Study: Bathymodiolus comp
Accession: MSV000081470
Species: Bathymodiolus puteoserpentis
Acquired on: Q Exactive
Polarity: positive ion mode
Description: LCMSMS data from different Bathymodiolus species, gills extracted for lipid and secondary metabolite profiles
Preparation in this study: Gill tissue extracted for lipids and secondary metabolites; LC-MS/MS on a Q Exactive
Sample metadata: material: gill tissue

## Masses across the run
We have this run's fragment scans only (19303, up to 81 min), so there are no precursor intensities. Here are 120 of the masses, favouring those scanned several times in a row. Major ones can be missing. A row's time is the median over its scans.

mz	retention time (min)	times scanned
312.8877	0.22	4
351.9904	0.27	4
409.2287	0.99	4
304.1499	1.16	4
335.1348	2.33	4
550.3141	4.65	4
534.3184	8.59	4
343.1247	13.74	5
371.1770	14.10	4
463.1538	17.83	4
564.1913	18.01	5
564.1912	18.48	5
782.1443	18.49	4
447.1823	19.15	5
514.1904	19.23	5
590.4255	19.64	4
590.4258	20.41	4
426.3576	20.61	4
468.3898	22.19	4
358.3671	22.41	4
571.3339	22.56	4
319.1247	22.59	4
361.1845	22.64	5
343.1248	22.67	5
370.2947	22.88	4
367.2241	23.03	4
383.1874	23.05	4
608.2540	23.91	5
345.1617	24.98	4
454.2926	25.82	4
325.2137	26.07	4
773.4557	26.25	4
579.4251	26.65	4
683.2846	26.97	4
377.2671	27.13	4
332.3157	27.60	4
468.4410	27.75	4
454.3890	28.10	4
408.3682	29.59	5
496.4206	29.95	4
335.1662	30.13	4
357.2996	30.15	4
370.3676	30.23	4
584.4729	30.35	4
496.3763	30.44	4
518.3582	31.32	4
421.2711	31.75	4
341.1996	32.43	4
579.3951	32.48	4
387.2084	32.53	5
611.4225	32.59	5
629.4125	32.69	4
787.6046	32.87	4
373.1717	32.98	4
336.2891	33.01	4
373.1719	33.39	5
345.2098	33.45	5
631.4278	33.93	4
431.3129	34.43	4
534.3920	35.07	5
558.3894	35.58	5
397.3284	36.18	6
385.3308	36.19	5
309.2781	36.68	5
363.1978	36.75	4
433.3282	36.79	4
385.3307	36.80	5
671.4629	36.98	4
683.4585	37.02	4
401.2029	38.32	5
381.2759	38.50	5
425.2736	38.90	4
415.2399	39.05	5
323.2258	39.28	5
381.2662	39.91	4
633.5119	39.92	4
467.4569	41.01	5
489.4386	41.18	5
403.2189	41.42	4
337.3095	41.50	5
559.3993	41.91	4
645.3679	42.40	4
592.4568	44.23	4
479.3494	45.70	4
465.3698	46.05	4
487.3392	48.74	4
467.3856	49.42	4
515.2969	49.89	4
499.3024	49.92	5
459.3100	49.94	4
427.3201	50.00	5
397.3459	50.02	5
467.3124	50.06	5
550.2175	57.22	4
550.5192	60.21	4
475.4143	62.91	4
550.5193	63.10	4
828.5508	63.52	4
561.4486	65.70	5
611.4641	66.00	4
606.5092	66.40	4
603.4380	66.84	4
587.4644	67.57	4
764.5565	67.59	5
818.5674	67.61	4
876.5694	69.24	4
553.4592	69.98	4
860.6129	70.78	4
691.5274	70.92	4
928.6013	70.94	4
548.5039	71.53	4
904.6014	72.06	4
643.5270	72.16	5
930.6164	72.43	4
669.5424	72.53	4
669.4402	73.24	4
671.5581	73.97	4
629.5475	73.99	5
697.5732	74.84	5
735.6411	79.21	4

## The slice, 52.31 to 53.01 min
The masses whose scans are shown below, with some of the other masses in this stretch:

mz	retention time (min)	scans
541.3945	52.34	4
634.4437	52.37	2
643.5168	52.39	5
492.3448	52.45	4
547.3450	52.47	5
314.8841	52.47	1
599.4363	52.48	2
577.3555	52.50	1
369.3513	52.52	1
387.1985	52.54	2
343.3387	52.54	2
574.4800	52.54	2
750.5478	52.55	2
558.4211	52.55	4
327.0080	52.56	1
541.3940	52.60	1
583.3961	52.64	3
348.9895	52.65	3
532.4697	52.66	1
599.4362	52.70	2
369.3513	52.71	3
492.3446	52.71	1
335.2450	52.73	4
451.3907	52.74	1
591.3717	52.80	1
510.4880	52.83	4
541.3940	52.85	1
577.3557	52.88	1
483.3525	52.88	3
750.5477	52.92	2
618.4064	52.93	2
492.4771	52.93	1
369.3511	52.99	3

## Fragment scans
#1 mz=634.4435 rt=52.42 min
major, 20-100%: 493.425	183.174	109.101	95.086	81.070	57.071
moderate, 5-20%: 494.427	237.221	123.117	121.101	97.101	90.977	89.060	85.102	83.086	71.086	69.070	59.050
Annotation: Lipid: PE 28:1 (C33H64NO8P, [M+H]+).
Peak assignments:
  493.425 C31H57O4+
  237.221 C16H29O+
  183.174 C12H23O+
  123.117 C9H15+
  121.101 C9H13+
  109.101 C8H13+
  97.101 C7H13+
  95.086 C7H11+
  85.102 C6H13+
  83.086 C6H11+
  81.070 C6H9+
  71.086 C5H11+
  69.070 C5H9+
  59.050 C3H7O+
  57.071 C4H9+

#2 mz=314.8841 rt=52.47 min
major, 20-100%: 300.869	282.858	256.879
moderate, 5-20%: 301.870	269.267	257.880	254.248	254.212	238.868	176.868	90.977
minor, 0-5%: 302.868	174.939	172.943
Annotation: Reads as inorganic or metal-containing ion. Estimated probability 0.80.

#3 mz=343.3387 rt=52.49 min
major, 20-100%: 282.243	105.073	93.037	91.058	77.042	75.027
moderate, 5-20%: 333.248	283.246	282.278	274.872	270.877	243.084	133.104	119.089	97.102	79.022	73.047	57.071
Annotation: Fragments with one fitting formula: 97.102 C7H13+. Formula: undetermined. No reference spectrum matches.

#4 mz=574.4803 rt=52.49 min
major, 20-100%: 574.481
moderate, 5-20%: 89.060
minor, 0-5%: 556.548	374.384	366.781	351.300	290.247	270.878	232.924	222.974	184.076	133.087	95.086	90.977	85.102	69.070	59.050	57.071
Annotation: Fragments with one fitting formula: 95.086 C7H11+, 89.060 C4H9O2+, 85.102 C6H13+, 69.070 C5H9+, 57.071 C4H9+. Commonly read as 89.060 (polyethylene glycol unit), though other structures fit. Formula: undetermined. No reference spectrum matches.

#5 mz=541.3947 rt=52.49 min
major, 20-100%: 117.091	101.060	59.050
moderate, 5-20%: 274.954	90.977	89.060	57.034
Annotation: Tentatively PPG (9), CC(O)COC(C)COC(C)COC(C)COC(C)COC(C)COC(C)COC(C)COC(C)CO (C27H56O10, [M+H]+). Estimated probability 0.62. Class: Organooxygen compounds.
Candidates for C27H56O10 [M+H]+, with the chance of each:
  PPG (9), CC(O)COC(C)COC(C)COC(C)COC(C)COC(C)COC(C)COC(C)COC(C)CO, p=0.62
  none of these, p=0.38
Peak assignments:
  117.091 C6H13O2+
  101.060 C5H9O2+
  89.060 C4H9O2+
  59.050 C3H7O+
  57.034 C3H5O+

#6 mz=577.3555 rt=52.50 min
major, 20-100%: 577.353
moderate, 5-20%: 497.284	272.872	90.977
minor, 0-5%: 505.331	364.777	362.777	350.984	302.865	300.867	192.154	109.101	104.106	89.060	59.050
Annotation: Fragments with one fitting formula: 89.060 C4H9O2+, 59.050 C3H7O+. Commonly read as 89.060 (polyethylene glycol unit), though other structures fit. Formula: undetermined. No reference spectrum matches.

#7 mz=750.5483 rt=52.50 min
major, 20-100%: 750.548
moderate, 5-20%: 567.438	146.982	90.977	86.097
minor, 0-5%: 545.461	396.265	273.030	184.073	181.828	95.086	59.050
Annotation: Fragments with one fitting formula: 95.086 C7H11+, 86.097 C5H12N+. Formula: undetermined. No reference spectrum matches.

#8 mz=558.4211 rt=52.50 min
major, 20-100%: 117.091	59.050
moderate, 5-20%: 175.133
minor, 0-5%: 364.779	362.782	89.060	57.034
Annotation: Tentatively PPG (9), CC(O)COC(C)COC(C)COC(C)COC(C)COC(C)COC(C)COC(C)COC(C)CO (C27H56O10, [M+NH4]+). Estimated probability 0.58. Class: Organooxygen compounds.
Candidates for C27H56O10 [M+NH4]+, with the chance of each:
  PPG (9), CC(O)COC(C)COC(C)COC(C)COC(C)COC(C)COC(C)COC(C)COC(C)CO, p=0.58
  none of these, p=0.42
Peak assignments:
  175.133 C9H19O3+
  117.091 C6H13O2+
  59.050 C3H7O+
  57.034 C3H5O+

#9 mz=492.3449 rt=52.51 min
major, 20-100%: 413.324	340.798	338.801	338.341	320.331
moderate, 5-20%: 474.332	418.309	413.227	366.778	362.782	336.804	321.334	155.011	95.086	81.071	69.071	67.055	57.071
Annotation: Probably LPE O-20:2, C25H50NO6P, as [M+H]+.

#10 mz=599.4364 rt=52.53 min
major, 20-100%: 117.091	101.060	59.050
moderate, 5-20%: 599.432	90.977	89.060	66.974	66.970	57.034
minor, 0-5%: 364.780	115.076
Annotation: [M+H]+ of C30H62O11; a weak lead is CC(O)COC(C)COC(C)COC(C)COC(C)COCC(C)OCC(C)OCC(C)OCC(C)OCC(C)O or something close to it. Estimated probability 0.52. Class: Organooxygen compounds.
Peak assignments:
  599.432 C30H63O11+ precursor
  117.091 C6H13O2+
  101.060 C5H9O2+
  89.060 C4H9O2+
  59.050 C3H7O+
  57.034 C3H5O+

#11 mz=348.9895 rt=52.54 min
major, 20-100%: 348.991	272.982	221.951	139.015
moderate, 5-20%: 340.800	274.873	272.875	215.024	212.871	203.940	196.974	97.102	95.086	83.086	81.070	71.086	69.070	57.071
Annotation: Ion formula C9H18Cl3NaO4P+; adduct and structure open.

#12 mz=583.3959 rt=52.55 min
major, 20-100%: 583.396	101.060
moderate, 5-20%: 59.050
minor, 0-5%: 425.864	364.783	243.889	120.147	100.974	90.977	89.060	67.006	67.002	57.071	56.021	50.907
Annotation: Fragments with one fitting formula: 101.060 C5H9O2+, 89.060 C4H9O2+. Commonly read as 89.060 (polyethylene glycol unit), though other structures fit. Formula: undetermined. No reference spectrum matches.

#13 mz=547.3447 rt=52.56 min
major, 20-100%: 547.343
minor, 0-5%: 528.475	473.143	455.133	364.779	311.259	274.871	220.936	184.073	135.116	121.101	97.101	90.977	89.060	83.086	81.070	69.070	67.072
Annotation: Fragments with one fitting formula: 121.101 C9H13+, 97.101 C7H13+, 89.060 C4H9O2+, 83.086 C6H11+, 81.070 C6H9+, 69.070 C5H9+. Commonly read as 89.060 (polyethylene glycol unit), though other structures fit. Formula: undetermined. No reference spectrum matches.

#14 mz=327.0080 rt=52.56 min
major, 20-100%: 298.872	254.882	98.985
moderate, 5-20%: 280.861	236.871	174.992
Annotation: Ion formula probably C9H19Cl3O4P+.

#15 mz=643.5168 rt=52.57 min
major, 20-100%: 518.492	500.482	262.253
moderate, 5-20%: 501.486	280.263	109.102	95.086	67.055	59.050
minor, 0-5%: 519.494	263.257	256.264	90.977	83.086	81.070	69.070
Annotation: [M+H]+ of C36H71N2O5P; a weak lead is CCCCCCCCCC=CCCC=CC(O)C(COP(=O)(O)CCN)NC(=O)CCCCCCCCCCCCCCC or something close to it.

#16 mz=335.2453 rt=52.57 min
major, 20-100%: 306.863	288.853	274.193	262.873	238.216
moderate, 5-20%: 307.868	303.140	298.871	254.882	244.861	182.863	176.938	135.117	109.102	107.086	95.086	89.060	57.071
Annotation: Fragments with one fitting formula: 135.117 C10H15+, 109.102 C8H13+, 107.086 C8H11+, 95.086 C7H11+, 89.060 C4H9O2+. Formula: undetermined. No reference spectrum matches.

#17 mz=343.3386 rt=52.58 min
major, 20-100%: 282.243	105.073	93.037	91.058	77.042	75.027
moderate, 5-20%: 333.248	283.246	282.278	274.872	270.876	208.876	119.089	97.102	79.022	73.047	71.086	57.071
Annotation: Fragments with one fitting formula: 97.102 C7H13+, 71.086 C5H11+. Formula: undetermined. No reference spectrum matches.

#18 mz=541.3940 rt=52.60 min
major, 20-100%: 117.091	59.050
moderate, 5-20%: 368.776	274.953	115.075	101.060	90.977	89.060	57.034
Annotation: Tentatively PPG (9), CC(O)COC(C)COC(C)COC(C)COC(C)COC(C)COC(C)COC(C)COC(C)CO (C27H56O10, [M+H]+). Estimated probability 0.63. Class: Organooxygen compounds.
Candidates for C27H56O10 [M+H]+, with the chance of each:
  PPG (9), CC(O)COC(C)COC(C)COC(C)COC(C)COC(C)COC(C)COC(C)COC(C)CO, p=0.63
  none of these, p=0.37
Peak assignments:
  117.091 C6H13O2+
  115.075 C6H11O2+
  101.060 C5H9O2+
  89.060 C4H9O2+
  59.050 C3H7O+
  57.034 C3H5O+

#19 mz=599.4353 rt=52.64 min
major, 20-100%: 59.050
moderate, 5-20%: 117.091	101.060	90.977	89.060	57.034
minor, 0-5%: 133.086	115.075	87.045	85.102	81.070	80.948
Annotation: [M+H]+ of C30H62O11; a weak lead is CC(O)COC(C)COC(C)COC(C)COC(C)COCC(C)OCC(C)OCC(C)OCC(C)OCC(C)O or something close to it. Estimated probability 0.52. Class: Organooxygen compounds.
Peak assignments:
  117.091 C6H13O2+
  115.075 C6H11O2+
  101.060 C5H9O2+
  89.060 C4H9O2+
  81.070 C6H9+
  59.050 C3H7O+
  57.034 C3H5O+

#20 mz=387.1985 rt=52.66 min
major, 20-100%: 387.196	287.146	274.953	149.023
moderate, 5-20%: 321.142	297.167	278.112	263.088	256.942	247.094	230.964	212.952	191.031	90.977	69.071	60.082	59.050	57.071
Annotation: Fragments with one fitting formula: 149.023 C8H5O3+, 69.071 C5H9+, 60.082 C3H10N+, 59.050 C3H7O+. Commonly read as 149.023 (phthalate), though other structures fit. Formula: undetermined. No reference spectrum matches.

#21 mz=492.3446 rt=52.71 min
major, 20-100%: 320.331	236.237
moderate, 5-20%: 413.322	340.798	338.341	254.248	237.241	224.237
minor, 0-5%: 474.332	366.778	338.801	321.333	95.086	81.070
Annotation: Ion formula probably C25H51NO6P+. Estimated probability 0.58.
Peak assignments:
  254.248 C16H32NO+
  236.237 C16H30N+
  224.237 C15H30N+
  95.086 C7H11+

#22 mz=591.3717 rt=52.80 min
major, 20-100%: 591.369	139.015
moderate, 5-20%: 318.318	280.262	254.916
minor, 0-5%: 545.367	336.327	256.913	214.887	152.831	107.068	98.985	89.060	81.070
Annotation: Neutral losses: CH2O2 to 545.367. Fragments with one fitting formula: 89.060 C4H9O2+, 81.070 C6H9+. Commonly read as 89.060 (polyethylene glycol unit), though other structures fit. Formula: undetermined. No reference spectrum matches.

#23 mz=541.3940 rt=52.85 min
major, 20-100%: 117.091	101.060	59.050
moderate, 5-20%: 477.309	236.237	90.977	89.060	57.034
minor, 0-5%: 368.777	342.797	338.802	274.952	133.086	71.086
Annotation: Tentatively PPG (9), CC(O)COC(C)COC(C)COC(C)COC(C)COC(C)COC(C)COC(C)COC(C)CO (C27H56O10, [M+H]+). Estimated probability 0.62. Class: Organooxygen compounds.
Candidates for C27H56O10 [M+H]+, with the chance of each:
  PPG (9), CC(O)COC(C)COC(C)COC(C)COC(C)COC(C)COC(C)COC(C)COC(C)CO, p=0.62
  none of these, p=0.38
Peak assignments:
  133.086 C6H13O3+
  117.091 C6H13O2+
  101.060 C5H9O2+
  89.060 C4H9O2+
  59.050 C3H7O+
  57.034 C3H5O+

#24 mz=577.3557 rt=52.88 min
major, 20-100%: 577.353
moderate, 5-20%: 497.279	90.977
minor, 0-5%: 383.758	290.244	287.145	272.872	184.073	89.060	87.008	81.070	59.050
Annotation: Fragments with one fitting formula: 89.060 C4H9O2+, 87.008 C3H3O3+, 81.070 C6H9+, 59.050 C3H7O+. Commonly read as 89.060 (polyethylene glycol unit), though other structures fit. Formula: undetermined. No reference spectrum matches.

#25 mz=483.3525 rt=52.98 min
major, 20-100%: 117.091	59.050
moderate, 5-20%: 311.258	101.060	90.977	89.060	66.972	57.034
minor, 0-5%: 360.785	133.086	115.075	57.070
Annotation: Likely PPG (8), CC(O)COC(C)COC(C)COC(C)COC(C)COC(C)COC(C)COC(C)CO or a close isomer (C24H50O9, [M+H]+). Estimated probability 0.80. Class: Organooxygen compounds.
Candidates for C24H50O9 [M+H]+, with the chance of each:
  PPG (8), CC(O)COC(C)COC(C)COC(C)COC(C)COC(C)COC(C)COC(C)CO, p=0.21
  CC(O)COC(C)COC(C)COC(C)COCC(C)OCC(C)OCC(C)OCC(C)O, p=0.13
  none of these, p=0.66
Peak assignments:
  117.091 C6H13O2+
  101.060 C5H9O2+
  89.060 C4H9O2+
  59.050 C3H7O+
  57.034 C3H5O+

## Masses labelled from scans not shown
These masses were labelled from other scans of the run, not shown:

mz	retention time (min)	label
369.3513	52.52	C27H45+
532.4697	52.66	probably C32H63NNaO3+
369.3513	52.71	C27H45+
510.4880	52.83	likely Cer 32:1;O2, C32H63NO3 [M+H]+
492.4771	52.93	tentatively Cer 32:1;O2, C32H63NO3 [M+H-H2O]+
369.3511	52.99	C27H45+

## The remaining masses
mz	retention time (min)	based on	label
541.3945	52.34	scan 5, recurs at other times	tentatively PPG (9), C27H56O10 [M+H]+, usually a lab contaminant (perhaps background, or a peak's tail)
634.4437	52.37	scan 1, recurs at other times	PE 28:1, C33H64NO8P [M+H]+ (perhaps background, or a peak's tail)
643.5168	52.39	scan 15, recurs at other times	tentatively CCCCCCCCCC=CCCC=CC(O)C(COP(=O)(O)CCN)NC(=O)CCCCCCCCCCCCCCC or an isomer, C36H71N2O5P [M+H]+ (perhaps background, or a peak's tail)
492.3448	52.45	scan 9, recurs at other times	likely LPE O-20:2, C25H50NO6P [M+H]+ (perhaps background, or a peak's tail)
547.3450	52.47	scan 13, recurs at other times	unknown (perhaps background, or a peak's tail)
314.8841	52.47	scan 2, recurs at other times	probably an inorganic or metal-containing ion (perhaps background, or a peak's tail)
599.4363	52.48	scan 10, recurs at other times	tentatively CC(O)COC(C)COC(C)COC(C)COC(C)COCC(C)OCC(C)OCC(C)OCC(C)OCC(C)O or an isomer, C30H62O11 [M+H]+, usually a lab contaminant (perhaps background, or a peak's tail)
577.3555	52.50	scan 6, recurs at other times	unknown (perhaps background, or a peak's tail)
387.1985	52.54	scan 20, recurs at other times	unknown (perhaps background, or a peak's tail)
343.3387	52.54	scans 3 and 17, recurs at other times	unknown (perhaps background, or a peak's tail)
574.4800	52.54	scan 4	unknown
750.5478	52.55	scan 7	unknown
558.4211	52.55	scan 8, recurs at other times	tentatively PPG (9), C27H56O10 [M+NH4]+, usually a lab contaminant (perhaps background, or a peak's tail)
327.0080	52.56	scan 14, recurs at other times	tentatively C9H19Cl3O4P+ (perhaps background, or a peak's tail)
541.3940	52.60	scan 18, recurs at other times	tentatively PPG (9), C27H56O10 [M+H]+, usually a lab contaminant (perhaps background, or a peak's tail)
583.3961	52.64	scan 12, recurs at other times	unknown (perhaps background, or a peak's tail)
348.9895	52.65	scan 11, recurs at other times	probably C9H18Cl3NaO4P+ (perhaps background, or a peak's tail)
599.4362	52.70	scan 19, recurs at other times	tentatively CC(O)COC(C)COC(C)COC(C)COC(C)COCC(C)OCC(C)OCC(C)OCC(C)OCC(C)O or an isomer, C30H62O11 [M+H]+, usually a lab contaminant (perhaps background, or a peak's tail)
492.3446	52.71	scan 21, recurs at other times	tentatively C25H51NO6P+ (perhaps background, or a peak's tail)
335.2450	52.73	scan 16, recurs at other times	unknown (perhaps background, or a peak's tail)
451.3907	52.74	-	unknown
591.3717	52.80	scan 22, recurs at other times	unknown (perhaps background, or a peak's tail)
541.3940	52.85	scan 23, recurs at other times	tentatively PPG (9), C27H56O10 [M+H]+, usually a lab contaminant (perhaps background, or a peak's tail)
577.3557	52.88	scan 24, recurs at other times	unknown (perhaps background, or a peak's tail)
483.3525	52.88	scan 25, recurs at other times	likely PPG (8) or an isomer, C24H50O9 [M+H]+, usually a lab contaminant (perhaps background, or a peak's tail)
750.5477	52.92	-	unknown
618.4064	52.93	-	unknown